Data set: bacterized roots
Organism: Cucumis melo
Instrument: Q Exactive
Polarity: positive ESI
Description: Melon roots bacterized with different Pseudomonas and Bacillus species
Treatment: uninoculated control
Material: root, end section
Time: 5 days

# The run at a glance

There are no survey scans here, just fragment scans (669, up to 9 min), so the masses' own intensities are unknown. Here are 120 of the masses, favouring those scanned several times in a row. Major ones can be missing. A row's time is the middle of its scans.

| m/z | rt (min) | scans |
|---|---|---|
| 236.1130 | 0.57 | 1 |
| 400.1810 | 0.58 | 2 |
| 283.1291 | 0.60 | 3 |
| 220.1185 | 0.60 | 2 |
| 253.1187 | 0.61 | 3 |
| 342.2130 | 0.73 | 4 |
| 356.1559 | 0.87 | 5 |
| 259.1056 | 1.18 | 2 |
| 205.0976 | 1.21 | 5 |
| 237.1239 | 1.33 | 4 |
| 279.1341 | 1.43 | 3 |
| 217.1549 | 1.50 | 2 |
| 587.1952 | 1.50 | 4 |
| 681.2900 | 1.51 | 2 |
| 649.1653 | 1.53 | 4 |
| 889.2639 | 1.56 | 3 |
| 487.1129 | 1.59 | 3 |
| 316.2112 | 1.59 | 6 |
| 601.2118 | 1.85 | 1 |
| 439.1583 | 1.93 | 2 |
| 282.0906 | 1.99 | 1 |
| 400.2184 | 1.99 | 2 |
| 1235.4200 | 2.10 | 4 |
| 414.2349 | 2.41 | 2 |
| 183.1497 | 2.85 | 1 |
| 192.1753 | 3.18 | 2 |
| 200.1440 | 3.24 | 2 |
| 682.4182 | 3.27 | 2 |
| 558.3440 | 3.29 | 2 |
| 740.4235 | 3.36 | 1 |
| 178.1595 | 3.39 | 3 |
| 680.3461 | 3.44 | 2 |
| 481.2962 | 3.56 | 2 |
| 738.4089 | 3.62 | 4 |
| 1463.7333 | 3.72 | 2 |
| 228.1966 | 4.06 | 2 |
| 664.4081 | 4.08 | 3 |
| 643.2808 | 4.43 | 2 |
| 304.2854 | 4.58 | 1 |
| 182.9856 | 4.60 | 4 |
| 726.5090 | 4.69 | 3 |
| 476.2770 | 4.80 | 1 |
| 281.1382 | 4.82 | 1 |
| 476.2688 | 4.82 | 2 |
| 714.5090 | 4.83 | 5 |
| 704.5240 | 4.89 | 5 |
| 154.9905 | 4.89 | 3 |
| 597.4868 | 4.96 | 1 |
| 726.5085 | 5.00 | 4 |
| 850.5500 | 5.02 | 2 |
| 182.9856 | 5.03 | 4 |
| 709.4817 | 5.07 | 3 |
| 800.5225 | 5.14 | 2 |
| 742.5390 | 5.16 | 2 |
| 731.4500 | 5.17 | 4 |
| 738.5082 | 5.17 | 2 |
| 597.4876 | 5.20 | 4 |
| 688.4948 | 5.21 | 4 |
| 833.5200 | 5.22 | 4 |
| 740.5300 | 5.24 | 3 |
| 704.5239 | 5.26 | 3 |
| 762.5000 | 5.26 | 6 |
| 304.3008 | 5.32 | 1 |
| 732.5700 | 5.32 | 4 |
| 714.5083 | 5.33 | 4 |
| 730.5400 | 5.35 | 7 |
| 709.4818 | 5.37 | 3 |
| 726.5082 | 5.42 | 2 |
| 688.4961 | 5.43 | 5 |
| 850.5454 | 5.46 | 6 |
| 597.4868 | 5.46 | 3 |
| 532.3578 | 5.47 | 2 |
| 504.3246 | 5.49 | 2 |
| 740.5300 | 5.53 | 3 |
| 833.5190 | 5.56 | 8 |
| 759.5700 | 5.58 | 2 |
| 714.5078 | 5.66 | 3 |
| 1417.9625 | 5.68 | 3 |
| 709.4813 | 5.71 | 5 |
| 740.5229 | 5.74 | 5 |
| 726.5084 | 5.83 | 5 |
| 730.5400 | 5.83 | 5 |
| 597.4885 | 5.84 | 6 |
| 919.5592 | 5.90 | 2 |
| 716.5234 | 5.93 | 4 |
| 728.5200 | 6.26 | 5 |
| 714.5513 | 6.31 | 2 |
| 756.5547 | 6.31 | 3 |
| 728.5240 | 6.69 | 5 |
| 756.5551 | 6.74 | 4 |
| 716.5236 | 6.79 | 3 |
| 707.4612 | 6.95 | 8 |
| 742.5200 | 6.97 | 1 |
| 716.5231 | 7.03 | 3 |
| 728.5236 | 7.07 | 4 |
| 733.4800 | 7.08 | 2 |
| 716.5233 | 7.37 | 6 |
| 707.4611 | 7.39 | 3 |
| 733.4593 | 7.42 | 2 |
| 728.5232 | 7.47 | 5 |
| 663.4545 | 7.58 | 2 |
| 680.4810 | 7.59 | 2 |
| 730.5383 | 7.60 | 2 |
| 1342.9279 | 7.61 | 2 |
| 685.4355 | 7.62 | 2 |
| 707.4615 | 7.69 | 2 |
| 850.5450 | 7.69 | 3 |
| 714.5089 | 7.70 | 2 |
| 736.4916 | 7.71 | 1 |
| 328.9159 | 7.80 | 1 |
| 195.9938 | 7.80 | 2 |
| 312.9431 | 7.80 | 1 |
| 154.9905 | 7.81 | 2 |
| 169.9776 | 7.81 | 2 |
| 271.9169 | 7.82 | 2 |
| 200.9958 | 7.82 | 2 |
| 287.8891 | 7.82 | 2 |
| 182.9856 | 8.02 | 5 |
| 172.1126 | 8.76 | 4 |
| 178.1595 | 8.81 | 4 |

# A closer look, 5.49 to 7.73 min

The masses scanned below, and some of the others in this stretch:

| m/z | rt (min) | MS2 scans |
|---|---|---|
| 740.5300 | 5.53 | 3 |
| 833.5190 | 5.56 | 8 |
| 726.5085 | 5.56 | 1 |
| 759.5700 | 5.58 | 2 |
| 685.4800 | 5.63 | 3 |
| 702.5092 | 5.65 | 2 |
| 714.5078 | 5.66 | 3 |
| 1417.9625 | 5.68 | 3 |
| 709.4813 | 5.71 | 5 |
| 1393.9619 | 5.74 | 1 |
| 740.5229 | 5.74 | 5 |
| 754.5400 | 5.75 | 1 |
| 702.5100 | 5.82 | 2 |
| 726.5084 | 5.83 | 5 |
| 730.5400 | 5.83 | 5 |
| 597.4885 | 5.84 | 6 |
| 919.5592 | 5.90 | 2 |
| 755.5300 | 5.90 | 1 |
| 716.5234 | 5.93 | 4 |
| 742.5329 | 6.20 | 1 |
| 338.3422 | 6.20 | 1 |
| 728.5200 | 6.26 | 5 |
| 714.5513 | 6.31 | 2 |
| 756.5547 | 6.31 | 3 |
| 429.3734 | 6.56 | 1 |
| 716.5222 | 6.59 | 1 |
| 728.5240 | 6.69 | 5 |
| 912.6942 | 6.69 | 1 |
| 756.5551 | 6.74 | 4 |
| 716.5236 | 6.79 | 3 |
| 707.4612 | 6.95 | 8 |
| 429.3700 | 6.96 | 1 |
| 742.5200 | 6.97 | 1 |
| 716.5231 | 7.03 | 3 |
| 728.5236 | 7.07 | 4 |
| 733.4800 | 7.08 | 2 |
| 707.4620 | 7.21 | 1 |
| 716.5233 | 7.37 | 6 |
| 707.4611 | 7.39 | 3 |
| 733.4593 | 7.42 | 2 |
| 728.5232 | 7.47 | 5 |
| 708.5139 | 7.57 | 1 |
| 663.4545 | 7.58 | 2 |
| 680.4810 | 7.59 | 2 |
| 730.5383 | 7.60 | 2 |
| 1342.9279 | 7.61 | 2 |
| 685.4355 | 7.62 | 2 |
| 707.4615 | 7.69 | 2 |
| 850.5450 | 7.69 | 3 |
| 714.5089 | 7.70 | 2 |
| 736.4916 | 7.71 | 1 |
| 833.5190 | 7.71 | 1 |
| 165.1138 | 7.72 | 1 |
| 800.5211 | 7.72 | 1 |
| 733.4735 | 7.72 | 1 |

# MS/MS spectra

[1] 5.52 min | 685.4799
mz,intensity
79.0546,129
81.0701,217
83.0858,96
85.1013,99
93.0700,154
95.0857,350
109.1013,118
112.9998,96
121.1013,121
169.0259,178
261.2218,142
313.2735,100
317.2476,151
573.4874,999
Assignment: [M+H]+ of C38H69O8P; a weak lead is CCC=CCC=CCC=CCCCCCCCC(=O)OC(COC(=O)CCCCCCCCCCCCCCC)COP(=O)(O)OC or something close to it. (p = 0.56). Likely class: Glycerophospholipids.
Fragment ions:
- 79.0546 = C6H7+
- 81.0701 = C6H9+
- 83.0858 = C6H11+
- 85.1013 = C6H13+
- 93.0700 = C7H9+
- 95.0857 = C7H11+
- 109.1013 = C8H13+
- 112.9998 = CH6O4P+
- 121.1013 = C9H13+
- 169.0259 = C4H10O5P+
- 261.2218 = C18H29O+
- 313.2735 = C19H37O3+
- 317.2476 = C21H33O2+
- 573.4874 = C37H65O4+ (CH5O4P lost)

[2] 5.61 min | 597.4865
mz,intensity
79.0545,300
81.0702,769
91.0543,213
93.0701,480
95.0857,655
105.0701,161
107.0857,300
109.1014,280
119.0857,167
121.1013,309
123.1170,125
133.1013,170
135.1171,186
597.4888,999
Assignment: Composition C39H65O4+; not identified further. (p = 1.00).
Fragment ions:
- 79.0545 = C6H7+
- 81.0702 = C6H9+
- 91.0543 = C7H7+
- 93.0701 = C7H9+
- 95.0857 = C7H11+
- 105.0701 = C8H9+
- 107.0857 = C8H11+
- 109.1014 = C8H13+
- 119.0857 = C9H11+
- 121.1013 = C9H13+
- 123.1170 = C9H15+
- 133.1013 = C10H13+
- 135.1171 = C10H15+
- 597.4888 = precursor

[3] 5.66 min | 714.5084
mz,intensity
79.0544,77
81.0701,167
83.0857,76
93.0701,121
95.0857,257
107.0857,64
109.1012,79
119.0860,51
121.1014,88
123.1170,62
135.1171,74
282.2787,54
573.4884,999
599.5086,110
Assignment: Fragments are those of a phosphatidylethanolamine. Mass fits PE 34:3, C39H72NO8P, as [M+H]+. Sum composition; the individual chains are not resolved.
Fragment ions:
- 79.0544 = C6H7+
- 81.0701 = C6H9+
- 83.0857 = C6H11+
- 93.0701 = C7H9+
- 95.0857 = C7H11+
- 107.0857 = C8H11+
- 109.1012 = C8H13+
- 119.0860 = C9H11+
- 121.1014 = C9H13+
- 123.1170 = C9H15+
- 135.1171 = C10H15+
- 282.2787 = C18H36NO+
- 573.4884 = C37H65O4+ (C2H8NO4P lost)

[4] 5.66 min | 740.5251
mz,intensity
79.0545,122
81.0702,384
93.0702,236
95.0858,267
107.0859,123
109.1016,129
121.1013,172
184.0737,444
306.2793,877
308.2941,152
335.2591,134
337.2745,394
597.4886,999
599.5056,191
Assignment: Ion formula probably C41H75NO8P+. (p = 0.85). Likely class: Glycerophospholipids. A better scan would help confirm this.
Fragment ions:
- 79.0545 = C6H7+
- 81.0702 = C6H9+
- 93.0702 = C7H9+
- 95.0858 = C7H11+
- 107.0859 = C8H11+
- 109.1016 = C8H13+
- 121.1013 = C9H13+
- 184.0737 = C5H15NO4P+
- 306.2793 = C20H36NO+
- 308.2941 = C20H38NO+
- 335.2591 = C21H35O3+
- 337.2745 = C21H37O3+
- 599.5056 = C39H67O4+ (C2H8NO4P lost)

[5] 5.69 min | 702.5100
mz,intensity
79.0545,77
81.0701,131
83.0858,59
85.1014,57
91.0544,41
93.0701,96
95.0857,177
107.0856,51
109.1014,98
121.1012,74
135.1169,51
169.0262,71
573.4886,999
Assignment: Composition C38H73NO8P+; not identified further. (p = 0.99). Likely class: Glycerophospholipids.
Fragment ions:
- 79.0545 = C6H7+
- 81.0701 = C6H9+
- 83.0858 = C6H11+
- 85.1014 = C6H13+
- 91.0544 = C7H7+
- 93.0701 = C7H9+
- 95.0857 = C7H11+
- 107.0856 = C8H11+
- 109.1014 = C8H13+
- 121.1012 = C9H13+
- 135.1169 = C10H15+
- 169.0262 = C4H10O5P+
- 573.4886 = C37H65O4+

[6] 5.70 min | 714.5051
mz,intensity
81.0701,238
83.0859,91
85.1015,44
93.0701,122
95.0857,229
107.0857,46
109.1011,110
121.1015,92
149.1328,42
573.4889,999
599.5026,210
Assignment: Lipid: PE 34:3 (C39H72NO8P, [M+H]+). Sum composition; the individual chains are not resolved.
Fragment ions:
- 81.0701 = C6H9+
- 83.0859 = C6H11+
- 85.1015 = C6H13+
- 93.0701 = C7H9+
- 95.0857 = C7H11+
- 107.0857 = C8H11+
- 109.1011 = C8H13+
- 121.1015 = C9H13+
- 149.1328 = C11H17+
- 573.4889 = C37H65O4+ (C2H8NO4P lost)

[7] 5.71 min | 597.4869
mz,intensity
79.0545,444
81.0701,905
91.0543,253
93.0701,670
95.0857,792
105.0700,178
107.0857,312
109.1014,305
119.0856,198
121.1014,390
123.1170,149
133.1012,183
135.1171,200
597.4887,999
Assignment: Composition C39H65O4+; not identified further. (p = 1.00). Likely class: Glycerolipids.
Fragment ions:
- 79.0545 = C6H7+
- 81.0701 = C6H9+
- 91.0543 = C7H7+
- 93.0701 = C7H9+
- 95.0857 = C7H11+
- 105.0700 = C8H9+
- 107.0857 = C8H11+
- 109.1014 = C8H13+
- 119.0856 = C9H11+
- 121.1014 = C9H13+
- 123.1170 = C9H15+
- 133.1012 = C10H13+
- 135.1171 = C10H15+
- 597.4887 = precursor

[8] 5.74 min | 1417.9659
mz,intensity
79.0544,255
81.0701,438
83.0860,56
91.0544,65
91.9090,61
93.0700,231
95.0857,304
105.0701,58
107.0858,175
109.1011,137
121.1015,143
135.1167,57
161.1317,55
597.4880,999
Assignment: Low-mass fragments fit 135.1167 C10H15+, 121.1015 C9H13+, 109.1011 C8H13+, 107.0858 C8H11+, 105.0701 C8H9+, 95.0857 C7H11+, 93.0700 C7H9+, 91.0544 C7H7+, 83.0860 C6H11+, 81.0701 C6H9+, 79.0544 C6H7+.

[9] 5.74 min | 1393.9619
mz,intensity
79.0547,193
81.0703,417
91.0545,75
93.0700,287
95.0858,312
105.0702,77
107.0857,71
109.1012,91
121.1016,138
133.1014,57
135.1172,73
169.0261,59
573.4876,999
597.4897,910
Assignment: Low-mass fragments fit 135.1172 C10H15+, 133.1014 C10H13+, 121.1016 C9H13+, 109.1012 C8H13+, 107.0857 C8H11+, 105.0702 C8H9+, 95.0858 C7H11+, 93.0700 C7H9+, 91.0545 C7H7+, 81.0703 C6H9+, 79.0547 C6H7+.

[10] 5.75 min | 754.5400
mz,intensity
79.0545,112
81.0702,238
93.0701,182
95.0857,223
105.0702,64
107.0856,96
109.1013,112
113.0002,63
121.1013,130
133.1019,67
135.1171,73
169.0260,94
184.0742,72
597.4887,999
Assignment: Likely the lipid PA 39:5 (C42H73O8P, [M+NH4]+). (p = 0.81).
Fragment ions:
- 79.0545 = C6H7+
- 81.0702 = C6H9+
- 93.0701 = C7H9+
- 95.0857 = C7H11+
- 105.0702 = C8H9+
- 107.0856 = C8H11+
- 109.1013 = C8H13+
- 113.0002 = CH6O4P+
- 121.1013 = C9H13+
- 133.1019 = C10H13+
- 135.1171 = C10H15+
- 169.0260 = C4H10O5P+
- 184.0742 = C5H15NO4P+

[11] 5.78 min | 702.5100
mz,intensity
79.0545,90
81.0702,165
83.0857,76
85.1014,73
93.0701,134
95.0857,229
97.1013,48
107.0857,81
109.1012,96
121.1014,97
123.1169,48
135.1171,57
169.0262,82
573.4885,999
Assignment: Composition C38H73NO8P+; not identified further. (p = 0.99). Likely class: Glycerophospholipids.
Fragment ions:
- 79.0545 = C6H7+
- 81.0702 = C6H9+
- 83.0857 = C6H11+
- 85.1014 = C6H13+
- 93.0701 = C7H9+
- 95.0857 = C7H11+
- 97.1013 = C7H13+
- 107.0857 = C8H11+
- 109.1012 = C8H13+
- 121.1014 = C9H13+
- 123.1169 = C9H15+
- 135.1171 = C10H15+
- 169.0262 = C4H10O5P+
- 573.4885 = C37H65O4+

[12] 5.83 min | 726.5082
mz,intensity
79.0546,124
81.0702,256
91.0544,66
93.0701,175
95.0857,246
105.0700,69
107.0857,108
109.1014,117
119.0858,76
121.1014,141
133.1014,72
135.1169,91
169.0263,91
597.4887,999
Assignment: [M+NH4]+ of C40H69O8P; a weak lead is CCC=CCC=CCC=CCCCCCCCC(=O)OC(COC(=O)CCCCCCCC=CCC=CCCCCC)COP(=O)(O)OC or something close to it. (p = 0.66).
Fragment ions:
- 79.0546 = C6H7+
- 81.0702 = C6H9+
- 91.0544 = C7H7+
- 93.0701 = C7H9+
- 95.0857 = C7H11+
- 105.0700 = C8H9+
- 107.0857 = C8H11+
- 109.1014 = C8H13+
- 119.0858 = C9H11+
- 121.1014 = C9H13+
- 133.1014 = C10H13+
- 135.1169 = C10H15+
- 169.0263 = C4H10O5P+

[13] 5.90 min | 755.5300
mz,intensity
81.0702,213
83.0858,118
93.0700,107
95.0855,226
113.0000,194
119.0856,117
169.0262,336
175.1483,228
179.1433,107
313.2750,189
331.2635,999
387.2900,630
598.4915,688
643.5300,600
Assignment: Low-mass fragments fit 119.0856 C9H11+, 95.0855 C7H11+, 93.0700 C7H9+, 83.0858 C6H11+, 81.0702 C6H9+.

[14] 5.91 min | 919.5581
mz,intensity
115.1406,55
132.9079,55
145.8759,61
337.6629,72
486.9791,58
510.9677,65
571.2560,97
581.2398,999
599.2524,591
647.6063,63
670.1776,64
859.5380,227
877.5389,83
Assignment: Ion formula probably C55H75N4O8+. (p = 0.63).
Fragment ions:
- 571.2560 = C32H35N4O6+
- 581.2398 = C33H33N4O6+
- 599.2524 = C33H35N4O7+
- 859.5380 = C53H71N4O6+ (C2H4O2 lost)
- 877.5389 = C54H73N2O8+ (CH2N2 lost)

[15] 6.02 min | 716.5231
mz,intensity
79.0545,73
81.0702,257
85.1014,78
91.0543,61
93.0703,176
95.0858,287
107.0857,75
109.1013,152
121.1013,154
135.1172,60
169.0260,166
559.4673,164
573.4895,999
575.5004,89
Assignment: Likely formula C39H71O8P ([M+NH4]+, ion C39H75NO8P+). (p = 0.97). Likely class: Glycerophospholipids.
Fragment ions:
- 79.0545 = C6H7+
- 81.0702 = C6H9+
- 85.1014 = C6H13+
- 91.0543 = C7H7+
- 93.0703 = C7H9+
- 95.0858 = C7H11+
- 107.0857 = C8H11+
- 109.1013 = C8H13+
- 121.1013 = C9H13+
- 135.1172 = C10H15+
- 169.0260 = C4H10O5P+
- 573.4895 = C37H65O4+

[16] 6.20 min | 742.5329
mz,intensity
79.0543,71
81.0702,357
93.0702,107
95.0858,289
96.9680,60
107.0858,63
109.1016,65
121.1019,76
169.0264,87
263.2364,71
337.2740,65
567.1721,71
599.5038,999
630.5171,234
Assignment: Low-mass fragments fit 121.1019 C9H13+, 109.1016 C8H13+, 107.0858 C8H11+, 95.0858 C7H11+, 93.0702 C7H9+, 81.0702 C6H9+, 79.0543 C6H7+. Formula candidates: C41H78NO6P2+ 0.15.

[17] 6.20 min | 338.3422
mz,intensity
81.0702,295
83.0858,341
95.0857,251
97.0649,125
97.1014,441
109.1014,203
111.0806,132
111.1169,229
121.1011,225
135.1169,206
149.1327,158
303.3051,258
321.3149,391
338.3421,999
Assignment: Likely formula C22H43NO ([M+H]+, ion C22H44NO+). (p = 0.97).
Fragment ions:
- 81.0702 = C6H9+
- 83.0858 = C6H11+
- 95.0857 = C7H11+
- 97.0649 = C6H9O+
- 97.1014 = C7H13+
- 109.1014 = C8H13+
- 111.0806 = C7H11O+
- 111.1169 = C8H15+
- 121.1011 = C9H13+
- 135.1169 = C10H15+
- 149.1327 = C11H17+
- 303.3051 = C22H39+ (H2O + NH3 lost)
- 321.3149 = C22H41O+ (NH3 lost)
- 338.3421 = precursor

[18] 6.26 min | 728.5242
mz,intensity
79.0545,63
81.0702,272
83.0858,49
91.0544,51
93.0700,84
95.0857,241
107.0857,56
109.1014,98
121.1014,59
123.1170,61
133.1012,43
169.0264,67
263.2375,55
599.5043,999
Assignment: [M+NH4]+ of C40H71O8P; probably CCCCCC=CCC=CCCCCCCCC(=O)OCC(COP(=O)(O)OC)OC(=O)CCCCCCCC=CCC=CCCCCC or a near isomer. (p = 0.74). Likely class: Glycerophospholipids.
Fragment ions:
- 79.0545 = C6H7+
- 81.0702 = C6H9+
- 83.0858 = C6H11+
- 91.0544 = C7H7+
- 93.0700 = C7H9+
- 95.0857 = C7H11+
- 107.0857 = C8H11+
- 109.1014 = C8H13+
- 121.1014 = C9H13+
- 123.1170 = C9H15+
- 133.1012 = C10H13+
- 169.0264 = C4H10O5P+
- 263.2375 = C18H31O+
- 599.5043 = C39H67O4+

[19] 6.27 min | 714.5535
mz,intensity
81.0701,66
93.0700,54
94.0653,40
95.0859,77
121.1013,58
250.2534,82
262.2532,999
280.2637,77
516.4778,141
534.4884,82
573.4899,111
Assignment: Tentatively the lipid HexCer 34:2;O3 (C40H75NO9, [M+H]+). (p = 0.63).
Fragment ions:
- 81.0701 = C6H9+
- 93.0700 = C7H9+
- 94.0653 = C6H8N+
- 95.0859 = C7H11+
- 121.1013 = C9H13+
- 250.2534 = C17H32N+
- 262.2532 = C18H32N+
- 280.2637 = C18H34NO+
- 516.4778 = C34H62NO2+ (C6H14O7 lost)
- 534.4884 = C34H64NO3+ (C6H12O6 lost)
- 573.4899 = C37H65O4+

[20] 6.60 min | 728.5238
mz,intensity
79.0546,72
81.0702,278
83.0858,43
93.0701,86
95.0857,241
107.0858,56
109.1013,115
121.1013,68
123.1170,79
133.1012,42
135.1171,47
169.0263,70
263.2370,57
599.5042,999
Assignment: [M+NH4]+ of C40H71O8P; probably CCCCCC=CCC=CCCCCCCCC(=O)OCC(COP(=O)(O)OC)OC(=O)CCCCCCCC=CCC=CCCCCC or a near isomer. (p = 0.74).
Fragment ions:
- 79.0546 = C6H7+
- 81.0702 = C6H9+
- 83.0858 = C6H11+
- 93.0701 = C7H9+
- 95.0857 = C7H11+
- 107.0858 = C8H11+
- 109.1013 = C8H13+
- 121.1013 = C9H13+
- 123.1170 = C9H15+
- 133.1012 = C10H13+
- 135.1171 = C10H15+
- 169.0263 = C4H10O5P+
- 263.2370 = C18H31O+
- 599.5042 = C39H67O4+

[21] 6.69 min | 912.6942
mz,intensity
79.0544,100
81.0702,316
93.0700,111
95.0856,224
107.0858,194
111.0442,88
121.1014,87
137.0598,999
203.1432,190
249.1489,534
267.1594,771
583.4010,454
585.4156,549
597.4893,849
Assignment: Low-mass fragments fit 121.1014 C9H13+, 111.0442 C6H7O2+, 107.0858 C8H11+, 95.0856 C7H11+, 93.0700 C7H9+, 81.0702 C6H9+, 79.0544 C6H7+.

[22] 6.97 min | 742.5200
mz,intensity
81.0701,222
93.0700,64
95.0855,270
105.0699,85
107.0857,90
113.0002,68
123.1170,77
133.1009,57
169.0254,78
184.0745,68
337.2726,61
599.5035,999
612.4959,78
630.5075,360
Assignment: Low-mass fragments fit 133.1009 C10H13+, 123.1170 C9H15+, 107.0857 C8H11+, 105.0699 C8H9+, 95.0855 C7H11+, 93.0700 C7H9+, 81.0701 C6H9+.

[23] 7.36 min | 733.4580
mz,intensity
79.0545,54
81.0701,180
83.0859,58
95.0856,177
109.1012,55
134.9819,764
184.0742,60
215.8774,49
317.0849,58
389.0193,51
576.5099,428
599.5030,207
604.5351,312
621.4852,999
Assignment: Low-mass fragments fit 109.1012 C8H13+, 95.0856 C7H11+, 83.0859 C6H11+, 81.0701 C6H9+, 79.0545 C6H7+.

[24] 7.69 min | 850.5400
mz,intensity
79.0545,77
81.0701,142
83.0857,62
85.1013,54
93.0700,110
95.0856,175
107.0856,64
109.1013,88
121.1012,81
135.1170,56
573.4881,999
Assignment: Low-mass fragments fit 135.1170 C10H15+, 121.1012 C9H13+, 109.1013 C8H13+, 107.0856 C8H11+, 95.0856 C7H11+, 93.0700 C7H9+, 85.1013 C6H13+, 83.0857 C6H11+, 81.0701 C6H9+, 79.0545 C6H7+.

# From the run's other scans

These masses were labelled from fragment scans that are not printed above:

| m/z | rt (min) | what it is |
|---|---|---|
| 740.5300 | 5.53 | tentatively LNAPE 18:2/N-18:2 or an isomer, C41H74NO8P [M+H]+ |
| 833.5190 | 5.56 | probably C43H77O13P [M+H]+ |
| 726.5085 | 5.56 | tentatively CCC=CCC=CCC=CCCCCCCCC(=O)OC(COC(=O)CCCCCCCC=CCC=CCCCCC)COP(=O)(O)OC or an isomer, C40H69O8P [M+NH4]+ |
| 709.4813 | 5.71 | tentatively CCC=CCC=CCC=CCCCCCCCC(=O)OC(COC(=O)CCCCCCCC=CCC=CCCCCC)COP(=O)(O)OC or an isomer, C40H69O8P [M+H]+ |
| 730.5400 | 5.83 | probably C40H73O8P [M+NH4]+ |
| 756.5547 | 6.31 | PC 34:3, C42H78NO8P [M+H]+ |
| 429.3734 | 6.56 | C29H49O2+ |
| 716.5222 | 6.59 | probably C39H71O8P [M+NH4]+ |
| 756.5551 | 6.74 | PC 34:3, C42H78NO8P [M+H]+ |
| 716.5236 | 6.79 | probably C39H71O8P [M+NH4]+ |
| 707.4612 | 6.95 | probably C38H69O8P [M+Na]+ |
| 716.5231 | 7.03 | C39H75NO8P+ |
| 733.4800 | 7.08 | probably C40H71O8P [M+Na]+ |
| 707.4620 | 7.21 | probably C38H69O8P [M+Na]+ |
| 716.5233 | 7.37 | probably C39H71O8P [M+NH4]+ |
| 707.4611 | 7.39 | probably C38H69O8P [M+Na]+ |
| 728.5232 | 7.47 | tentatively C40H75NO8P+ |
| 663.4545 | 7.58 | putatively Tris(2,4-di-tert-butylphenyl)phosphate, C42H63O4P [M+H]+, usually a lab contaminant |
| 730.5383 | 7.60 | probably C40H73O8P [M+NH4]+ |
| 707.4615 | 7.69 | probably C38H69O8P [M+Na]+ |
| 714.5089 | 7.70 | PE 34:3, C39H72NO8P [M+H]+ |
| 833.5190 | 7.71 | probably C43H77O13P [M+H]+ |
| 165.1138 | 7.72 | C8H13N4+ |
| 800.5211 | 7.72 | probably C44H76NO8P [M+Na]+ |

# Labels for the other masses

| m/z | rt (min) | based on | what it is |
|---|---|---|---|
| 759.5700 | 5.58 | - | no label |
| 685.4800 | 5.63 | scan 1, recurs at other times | tentatively CCC=CCC=CCC=CCCCCCCCC(=O)OC(COC(=O)CCCCCCCCCCCCCCC)COP(=O)(O)OC or an isomer, C38H69O8P [M+H]+ (perhaps background, or a peak's tail) |
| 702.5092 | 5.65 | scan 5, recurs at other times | C38H73NO8P+ (perhaps background, or a peak's tail) |
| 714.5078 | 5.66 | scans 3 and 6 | PE 34:3, C39H72NO8P [M+H]+ |
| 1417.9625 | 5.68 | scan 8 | no label |
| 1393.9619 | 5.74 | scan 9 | no label |
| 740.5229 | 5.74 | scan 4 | tentatively C41H75NO8P+ |
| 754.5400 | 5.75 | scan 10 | likely PA 39:5, C42H73O8P [M+NH4]+ |
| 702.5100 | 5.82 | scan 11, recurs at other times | C38H73NO8P+ (perhaps background, or a peak's tail) |
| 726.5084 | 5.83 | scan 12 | tentatively CCC=CCC=CCC=CCCCCCCCC(=O)OC(COC(=O)CCCCCCCC=CCC=CCCCCC)COP(=O)(O)OC or an isomer, C40H69O8P [M+NH4]+ |
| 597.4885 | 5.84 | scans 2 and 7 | C39H65O4+ |
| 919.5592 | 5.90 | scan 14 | tentatively C55H75N4O8+ |
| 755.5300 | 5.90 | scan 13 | no label |
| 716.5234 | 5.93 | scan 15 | probably C39H71O8P [M+NH4]+ |
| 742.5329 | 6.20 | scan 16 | no label |
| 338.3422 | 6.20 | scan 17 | probably C22H43NO [M+H]+ |
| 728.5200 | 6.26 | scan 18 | likely CCCCCC=CCC=CCCCCCCCC(=O)OCC(COP(=O)(O)OC)OC(=O)CCCCCCCC=CCC=CCCCCC or an isomer, C40H71O8P [M+NH4]+ |
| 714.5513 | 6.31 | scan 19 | tentatively HexCer 34:2;O3, C40H75NO9 [M+H]+ |
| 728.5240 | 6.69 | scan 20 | likely CCCCCC=CCC=CCCCCCCCC(=O)OCC(COP(=O)(O)OC)OC(=O)CCCCCCCC=CCC=CCCCCC or an isomer, C40H71O8P [M+NH4]+ |
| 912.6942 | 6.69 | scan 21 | no label |
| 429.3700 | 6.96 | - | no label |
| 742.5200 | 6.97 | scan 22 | no label |
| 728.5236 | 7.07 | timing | probably [M+NH4]+ of the molecule that gives 733.4800 (C40H71O8P) |
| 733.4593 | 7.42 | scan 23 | no label |
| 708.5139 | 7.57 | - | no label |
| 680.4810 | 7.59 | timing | probably [M+NH4]+ of the molecule that gives 663.4545 (putatively Tris(2,4-di-tert-butylphenyl)phosphate), usually a lab contaminant |
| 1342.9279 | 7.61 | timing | probably [2M+NH4]+ of the molecule that gives 663.4545 (putatively Tris(2,4-di-tert-butylphenyl)phosphate), usually a lab contaminant |
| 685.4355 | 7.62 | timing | probably [M+Na]+ of the molecule that gives 663.4545 (putatively Tris(2,4-di-tert-butylphenyl)phosphate), usually a lab contaminant |
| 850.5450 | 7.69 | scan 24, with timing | probably [M+NH4]+ of the molecule that gives 833.5190 (C43H77O13P) |
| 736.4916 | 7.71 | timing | probably [M+Na]+ of the molecule that gives 714.5089 (PE 34:3) |
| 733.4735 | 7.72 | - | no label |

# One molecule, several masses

- At 7.08 min, 2 masses probably come from one molecule, C40H71O8P: 733.4800 [M+Na]+ and 728.5236 [M+NH4]+.
- At 7.58 min, 4 masses probably come from one molecule, putatively Tris(2,4-di-tert-butylphenyl)phosphate (C42H63O4P), usually a lab contaminant: 663.4545 [M+H]+, 685.4355 [M+Na]+, 680.4810 [M+NH4]+ and 1342.9279 [2M+NH4]+.
- At 7.70 min, 2 masses probably come from one molecule, PE 34:3 (C39H72NO8P): 714.5089 [M+H]+ and 736.4916 [M+Na]+.
- At 7.71 min, 2 masses probably come from one molecule, C43H77O13P: 833.5190 [M+H]+ and 850.5450 [M+NH4]+.